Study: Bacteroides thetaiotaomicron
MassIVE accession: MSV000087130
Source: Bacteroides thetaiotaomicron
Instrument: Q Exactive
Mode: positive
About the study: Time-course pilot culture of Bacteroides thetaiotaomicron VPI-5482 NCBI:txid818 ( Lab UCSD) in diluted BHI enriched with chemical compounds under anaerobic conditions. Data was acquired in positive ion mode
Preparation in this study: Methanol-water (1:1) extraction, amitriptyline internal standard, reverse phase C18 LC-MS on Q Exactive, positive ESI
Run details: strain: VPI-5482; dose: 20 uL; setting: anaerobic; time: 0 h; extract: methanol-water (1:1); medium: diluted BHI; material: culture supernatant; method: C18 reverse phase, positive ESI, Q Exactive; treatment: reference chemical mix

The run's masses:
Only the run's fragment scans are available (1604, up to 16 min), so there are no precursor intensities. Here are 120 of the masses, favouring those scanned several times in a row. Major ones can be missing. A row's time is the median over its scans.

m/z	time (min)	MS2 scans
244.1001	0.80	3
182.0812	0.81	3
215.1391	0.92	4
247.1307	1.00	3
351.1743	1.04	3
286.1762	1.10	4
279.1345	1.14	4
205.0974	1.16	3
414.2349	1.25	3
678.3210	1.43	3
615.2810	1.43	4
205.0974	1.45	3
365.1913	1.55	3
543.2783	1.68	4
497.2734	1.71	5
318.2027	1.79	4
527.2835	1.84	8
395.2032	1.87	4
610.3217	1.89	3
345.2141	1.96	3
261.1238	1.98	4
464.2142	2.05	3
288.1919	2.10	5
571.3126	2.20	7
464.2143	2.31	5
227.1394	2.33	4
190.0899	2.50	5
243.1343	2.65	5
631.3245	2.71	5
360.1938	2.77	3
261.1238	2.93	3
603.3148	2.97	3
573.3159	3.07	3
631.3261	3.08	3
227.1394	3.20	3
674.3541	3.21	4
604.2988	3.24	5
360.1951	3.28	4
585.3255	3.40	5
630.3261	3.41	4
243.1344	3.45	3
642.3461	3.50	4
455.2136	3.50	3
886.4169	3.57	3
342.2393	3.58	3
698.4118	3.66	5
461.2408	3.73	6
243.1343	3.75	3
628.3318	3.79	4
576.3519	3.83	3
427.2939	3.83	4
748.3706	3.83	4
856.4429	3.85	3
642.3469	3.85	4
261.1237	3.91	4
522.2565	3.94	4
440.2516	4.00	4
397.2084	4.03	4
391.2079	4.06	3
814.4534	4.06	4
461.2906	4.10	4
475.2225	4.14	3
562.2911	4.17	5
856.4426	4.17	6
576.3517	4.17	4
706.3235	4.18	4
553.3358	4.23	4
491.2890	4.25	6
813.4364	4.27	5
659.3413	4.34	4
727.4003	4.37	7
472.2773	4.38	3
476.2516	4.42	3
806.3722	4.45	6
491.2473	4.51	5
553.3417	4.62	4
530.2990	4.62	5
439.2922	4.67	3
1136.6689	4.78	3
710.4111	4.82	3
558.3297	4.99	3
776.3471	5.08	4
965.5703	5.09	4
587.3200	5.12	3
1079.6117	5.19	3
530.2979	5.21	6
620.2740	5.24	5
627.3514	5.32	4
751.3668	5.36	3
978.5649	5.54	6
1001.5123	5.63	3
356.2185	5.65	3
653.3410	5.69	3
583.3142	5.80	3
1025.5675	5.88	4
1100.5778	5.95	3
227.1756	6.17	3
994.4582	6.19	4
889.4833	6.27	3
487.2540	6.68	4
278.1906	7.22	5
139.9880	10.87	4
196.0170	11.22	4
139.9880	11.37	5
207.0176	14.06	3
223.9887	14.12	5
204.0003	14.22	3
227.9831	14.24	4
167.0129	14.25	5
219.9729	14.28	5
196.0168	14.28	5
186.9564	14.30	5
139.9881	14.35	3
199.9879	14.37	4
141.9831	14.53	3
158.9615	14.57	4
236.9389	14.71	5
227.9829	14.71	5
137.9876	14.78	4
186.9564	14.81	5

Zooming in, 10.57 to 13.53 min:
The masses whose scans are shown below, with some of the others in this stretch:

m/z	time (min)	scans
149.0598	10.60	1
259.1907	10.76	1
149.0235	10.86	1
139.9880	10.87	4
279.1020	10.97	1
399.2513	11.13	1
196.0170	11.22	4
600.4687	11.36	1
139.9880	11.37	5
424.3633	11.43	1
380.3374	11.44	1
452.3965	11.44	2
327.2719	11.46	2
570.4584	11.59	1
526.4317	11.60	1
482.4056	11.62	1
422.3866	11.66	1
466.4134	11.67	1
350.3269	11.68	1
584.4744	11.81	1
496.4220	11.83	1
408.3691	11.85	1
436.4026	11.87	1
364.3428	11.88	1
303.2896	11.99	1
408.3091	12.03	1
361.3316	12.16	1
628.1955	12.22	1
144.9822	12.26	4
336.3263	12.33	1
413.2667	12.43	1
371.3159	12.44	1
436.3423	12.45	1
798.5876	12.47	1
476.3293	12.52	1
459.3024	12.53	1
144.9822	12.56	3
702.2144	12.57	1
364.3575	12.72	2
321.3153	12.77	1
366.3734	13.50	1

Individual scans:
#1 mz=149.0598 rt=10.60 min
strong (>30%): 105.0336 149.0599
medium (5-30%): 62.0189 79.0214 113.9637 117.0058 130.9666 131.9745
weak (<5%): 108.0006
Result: Likely formula C9H8O2 ([M+H]+, ion C9H9O2+).
Ranked candidates for C9H8O2 [M+H]+: Cinnamic acid, O=C(O)C=Cc1ccccc1, p=33%; Vinyl benzoate, C=COC(=O)c1ccccc1, p=18%; none of these, p=49%
Assigned peaks: 149.0599 = precursor; 105.0336 = C7H5O+ loss of C2H4O

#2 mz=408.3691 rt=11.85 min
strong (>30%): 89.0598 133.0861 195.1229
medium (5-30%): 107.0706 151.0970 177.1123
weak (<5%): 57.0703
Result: [M+NH4]+ of C22H46O5; a weak lead is 2-[2-[2-(2-tetradecoxyethoxy)ethoxy]ethoxy]ethanol, CCCCCCCCCCCCCCOCCOCCOCCOCCO or something close to it.
Assigned peaks: 195.1229 = C8H19O5+; 151.0970 = C6H15O4+; 107.0706 = C4H11O3+

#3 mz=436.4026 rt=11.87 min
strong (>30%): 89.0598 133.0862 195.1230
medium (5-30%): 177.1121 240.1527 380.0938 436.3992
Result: Fragments with one fitting formula: 133.0862 C6H13O3+, 89.0598 C4H9O2+. Often a marker: 133.0862 (polyethylene glycol unit), 89.0598 (polyethylene glycol unit); isomers are possible.

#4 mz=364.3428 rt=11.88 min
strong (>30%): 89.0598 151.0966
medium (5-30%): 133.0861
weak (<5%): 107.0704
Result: [M+NH4]+ of C20H42O4; a weak lead is 2-[2-(2-tetradecoxyethoxy)ethoxy]ethanol, CCCCCCCCCCCCCCOCCOCCOCCO or something close to it.
Assigned peaks: 151.0966 = C6H15O4+

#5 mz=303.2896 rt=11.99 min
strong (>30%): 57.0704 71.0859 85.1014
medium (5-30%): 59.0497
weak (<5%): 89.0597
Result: [M+H]+ of C18H38O3; a weak lead is 1-(1-dodecoxypropan-2-yloxy)propan-2-ol, CCCCCCCCCCCCOCC(C)OCC(C)O or something close to it.
Assigned peaks: 85.1014 = C6H13+; 71.0859 = C5H11+; 59.0497 = C3H7O+; 57.0704 = C4H9+

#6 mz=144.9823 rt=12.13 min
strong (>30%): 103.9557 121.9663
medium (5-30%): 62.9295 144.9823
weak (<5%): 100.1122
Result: Likely inorganic or metal-containing ion.

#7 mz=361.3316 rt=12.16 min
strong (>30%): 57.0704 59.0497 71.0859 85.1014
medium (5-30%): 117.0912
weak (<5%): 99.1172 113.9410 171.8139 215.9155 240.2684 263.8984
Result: [M+H]+ of C21H44O4; a weak lead is 1-[1-(1-dodecoxypropan-2-yloxy)propan-2-yloxy]propan-2-ol, CCCCCCCCCCCCOCC(C)OCC(C)OCC(C)O or something close to it.
Assigned peaks: 117.0912 = C6H13O2+; 85.1014 = C6H13+; 71.0859 = C5H11+; 59.0497 = C3H7O+; 57.0704 = C4H9+

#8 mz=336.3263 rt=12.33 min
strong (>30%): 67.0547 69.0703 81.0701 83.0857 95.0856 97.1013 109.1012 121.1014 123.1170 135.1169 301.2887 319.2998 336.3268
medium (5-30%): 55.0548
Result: A weak lead: FA 22:2 amide, C22H41NO, [M+H]+.
Assigned peaks: 336.3268 = precursor; 319.2998 = C22H39O+ loss of NH3; 301.2887 = C22H37+ loss of H2O + NH3; 135.1169 = C10H15+; 123.1170 = C9H15+; 121.1014 = C9H13+; 109.1012 = C8H13+; 97.1013 = C7H13+; 95.0856 = C7H11+; 83.0857 = C6H11+; 81.0701 = C6H9+; 69.0703 = C5H9+; 67.0547 = C5H7+; 55.0548 = C4H7+

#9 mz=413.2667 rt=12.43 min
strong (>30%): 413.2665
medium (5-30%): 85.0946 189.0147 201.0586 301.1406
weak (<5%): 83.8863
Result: [M+Na]+ of C24H38O4; a weak lead is Dioctyl Phthalate, CCCCCCCCOC(=O)c1ccccc1C(=O)OCCCCCCCC or something close to it.
Ranked candidates for C24H38O4 [M+Na]+: Dioctyl Phthalate, CCCCCCCCOC(=O)c1ccccc1C(=O)OCCCCCCCC, p=46%; Diisooctyl phthalate, CC(C)CCCCCOC(=O)c1ccccc1C(=O)OCCCCCC(C)C, p=11%; CCCCCCC(C)OC(=O)c1ccccc1C(=O)OC(C)CCCCCC, p=4%; none of these, p=39%
Assigned peaks: 413.2665 = precursor; 301.1406 = C16H22NaO4+ loss of C8H16

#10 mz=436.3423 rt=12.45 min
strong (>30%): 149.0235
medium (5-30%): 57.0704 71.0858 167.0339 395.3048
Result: Likely formula C26H42O4 ([M+NH4]+, ion C26H46NO4+). Class: Benzene and substituted derivatives.
Ranked candidates for C26H42O4 [M+NH4]+: Dinonyl phthalate, CCCCCCCCCOC(=O)c1ccccc1C(=O)OCCCCCCCCC, p=11%; Octyl decyl phthalate, CCCCCCCCCCOC(=O)c1ccccc1C(=O)OCCCCCCCC, p=5%; 1-O-heptyl 2-O-undecyl benzene-1,2-dicarboxylate, CCCCCCCCCCCOC(=O)c1ccccc1C(=O)OCCCCCCC, p=4%; bis(2-ethylheptyl) benzene-1,2-dicarboxylate, CCCCCC(CC)COC(=O)c1ccccc1C(=O)OCC(CC)CCCCC, p=3%; none of these, p=77%
Assigned peaks: 167.0339 = C8H7O4+; 149.0235 = C8H5O3+; 71.0858 = C5H11+; 57.0704 = C4H9+

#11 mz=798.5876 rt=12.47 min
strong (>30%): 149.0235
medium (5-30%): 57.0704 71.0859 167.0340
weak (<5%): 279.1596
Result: Fragments with one fitting formula: 71.0859 C5H11+, 57.0704 C4H9+.

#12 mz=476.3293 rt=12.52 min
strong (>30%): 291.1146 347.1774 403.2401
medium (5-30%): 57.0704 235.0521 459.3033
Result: [M+NH4]+ of C28H43O3P; best candidate, uncertain: bis(2,4-ditert-butylphenyl) hydrogen phosphite, CC(C)(C)c1ccc(OP(O)Oc2ccc(C(C)(C)C)cc2C(C)(C)C)c(C(C)(C)C)c1.
Ranked candidates for C28H43O3P [M+NH4]+: bis(2,4-ditert-butylphenyl) hydrogen phosphite, CC(C)(C)c1ccc(OP(O)Oc2ccc(C(C)(C)C)cc2C(C)(C)C)c(C(C)(C)C)c1, p=57%; none of these, p=43%
Assigned peaks: 459.3033 = C28H44O3P+ loss of NH3; 403.2401 = C24H36O3P+ loss of C4H11N; 347.1774 = C20H28O3P+ loss of C8H19N; 291.1146 = C16H20O3P+ loss of C12H27N; 235.0521 = C12H12O3P+; 57.0704 = C4H9+

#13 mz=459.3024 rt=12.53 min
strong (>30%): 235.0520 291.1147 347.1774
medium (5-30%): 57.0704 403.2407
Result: Comes out with scan 12, and together they fit one molecule, C28H43O3P, as [M+NH4]+ there and [M+H]+ here. That would make the ion C28H44O3P+.
Ranked candidates for C28H43O3P [M+H]+: bis(2,4-ditert-butylphenyl) hydrogen phosphite, CC(C)(C)c1ccc(OP(O)Oc2ccc(C(C)(C)C)cc2C(C)(C)C)c(C(C)(C)C)c1, p=49%; bis(3,5-ditert-butylphenyl) hydrogen phosphite, CC(C)(C)c1cc(OP(O)Oc2cc(C(C)(C)C)cc(C(C)(C)C)c2)cc(C(C)(C)C)c1, p=3%; bis(3,4-ditert-butylphenyl) hydrogen phosphite, CC(C)(C)c1ccc(OP(O)Oc2ccc(C(C)(C)C)c(C(C)(C)C)c2)cc1C(C)(C)C, p=3%; none of these, p=45%
Assigned peaks: 403.2407 = C24H36O3P+ loss of C4H8; 347.1774 = C20H28O3P+ loss of C8H16; 291.1147 = C16H20O3P+ loss of C12H24; 235.0520 = C12H12O3P+; 57.0704 = C4H9+

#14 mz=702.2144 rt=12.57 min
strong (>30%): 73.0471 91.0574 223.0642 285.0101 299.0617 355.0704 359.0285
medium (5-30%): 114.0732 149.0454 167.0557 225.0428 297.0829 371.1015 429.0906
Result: Likely siloxane background ion.

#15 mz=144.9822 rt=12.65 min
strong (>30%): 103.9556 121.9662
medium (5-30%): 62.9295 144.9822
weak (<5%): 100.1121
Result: Likely inorganic or metal-containing ion.

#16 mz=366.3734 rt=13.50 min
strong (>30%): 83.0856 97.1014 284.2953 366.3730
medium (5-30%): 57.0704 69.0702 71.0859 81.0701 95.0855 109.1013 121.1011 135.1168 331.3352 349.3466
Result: A weak lead: FA 24:1 amide, C24H47NO, [M+H]+.
Assigned peaks: 366.3730 = precursor; 349.3466 = C24H45O+ loss of NH3; 284.2953 = C18H38NO+ loss of C6H10; 135.1168 = C10H15+; 121.1011 = C9H13+; 109.1013 = C8H13+; 97.1014 = C7H13+; 95.0855 = C7H11+; 83.0856 = C6H11+; 81.0701 = C6H9+; 71.0859 = C5H11+; 69.0702 = C5H9+; 57.0704 = C4H9+

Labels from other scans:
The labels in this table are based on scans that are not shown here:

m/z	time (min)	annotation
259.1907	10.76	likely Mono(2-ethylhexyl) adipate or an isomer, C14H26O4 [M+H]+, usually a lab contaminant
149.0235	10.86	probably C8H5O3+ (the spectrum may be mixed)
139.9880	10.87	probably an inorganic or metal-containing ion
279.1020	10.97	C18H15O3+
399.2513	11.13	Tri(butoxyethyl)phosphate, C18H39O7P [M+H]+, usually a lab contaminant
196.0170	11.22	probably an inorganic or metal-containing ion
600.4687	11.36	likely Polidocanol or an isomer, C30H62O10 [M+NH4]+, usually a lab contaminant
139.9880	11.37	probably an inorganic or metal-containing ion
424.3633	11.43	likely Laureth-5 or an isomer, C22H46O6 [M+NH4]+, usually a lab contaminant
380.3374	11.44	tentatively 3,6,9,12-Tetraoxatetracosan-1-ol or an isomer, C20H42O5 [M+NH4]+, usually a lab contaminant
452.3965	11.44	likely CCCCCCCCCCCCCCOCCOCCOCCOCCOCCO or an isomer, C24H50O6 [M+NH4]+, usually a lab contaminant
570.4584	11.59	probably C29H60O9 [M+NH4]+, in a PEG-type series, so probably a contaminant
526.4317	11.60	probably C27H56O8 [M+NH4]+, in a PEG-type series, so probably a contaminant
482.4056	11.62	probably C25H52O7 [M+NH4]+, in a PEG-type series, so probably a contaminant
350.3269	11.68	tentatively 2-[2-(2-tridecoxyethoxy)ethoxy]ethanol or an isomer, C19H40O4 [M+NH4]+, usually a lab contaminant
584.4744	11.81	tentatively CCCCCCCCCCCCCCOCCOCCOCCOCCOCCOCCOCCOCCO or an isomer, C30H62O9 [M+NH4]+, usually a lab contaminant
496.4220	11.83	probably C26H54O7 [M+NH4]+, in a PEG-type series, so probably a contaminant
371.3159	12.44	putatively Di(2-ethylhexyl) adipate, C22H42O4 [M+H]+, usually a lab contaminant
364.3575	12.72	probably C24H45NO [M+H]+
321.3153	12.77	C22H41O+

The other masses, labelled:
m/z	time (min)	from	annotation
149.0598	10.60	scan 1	probably C9H8O2 [M+H]+
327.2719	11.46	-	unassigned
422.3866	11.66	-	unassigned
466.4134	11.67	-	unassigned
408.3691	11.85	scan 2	tentatively 2-[2-[2-(2-tetradecoxyethoxy)ethoxy]ethoxy]ethanol or an isomer, C22H46O5 [M+NH4]+, usually a lab contaminant
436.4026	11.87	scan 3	unassigned
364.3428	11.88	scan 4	tentatively 2-[2-(2-tetradecoxyethoxy)ethoxy]ethanol or an isomer, C20H42O4 [M+NH4]+, usually a lab contaminant
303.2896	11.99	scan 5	tentatively 1-(1-dodecoxypropan-2-yloxy)propan-2-ol or an isomer, C18H38O3 [M+H]+, usually a lab contaminant
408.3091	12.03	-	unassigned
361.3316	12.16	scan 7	tentatively 1-[1-(1-dodecoxypropan-2-yloxy)propan-2-yloxy]propan-2-ol or an isomer, C21H44O4 [M+H]+, usually a lab contaminant
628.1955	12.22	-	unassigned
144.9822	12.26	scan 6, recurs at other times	probably an inorganic or metal-containing ion (perhaps background, or a peak's tail)
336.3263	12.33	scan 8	tentatively FA 22:2 amide, C22H41NO [M+H]+, usually a lab contaminant
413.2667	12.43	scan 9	tentatively Dioctyl Phthalate or an isomer, C24H38O4 [M+Na]+, usually a lab contaminant
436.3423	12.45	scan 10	probably C26H42O4 [M+NH4]+
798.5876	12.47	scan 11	unassigned
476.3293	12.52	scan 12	tentatively bis(2,4-ditert-butylphenyl) hydrogen phosphite, C28H43O3P [M+NH4]+, usually a lab contaminant
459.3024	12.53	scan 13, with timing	probably [M+H]+ of the molecule that gives 476.3293 (C28H43O3P), usually a lab contaminant
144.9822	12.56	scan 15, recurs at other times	probably an inorganic or metal-containing ion (perhaps background, or a peak's tail)
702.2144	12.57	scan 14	probably a siloxane background ion
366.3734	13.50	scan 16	tentatively FA 24:1 amide, C24H47NO [M+H]+, usually a lab contaminant

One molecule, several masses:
- At 12.52 min, 2 masses probably come from one molecule, tentatively bis(2,4-ditert-butylphenyl) hydrogen phosphite (C28H43O3P), usually a lab contaminant: 476.3293 [M+NH4]+ and 459.3024 [M+H]+.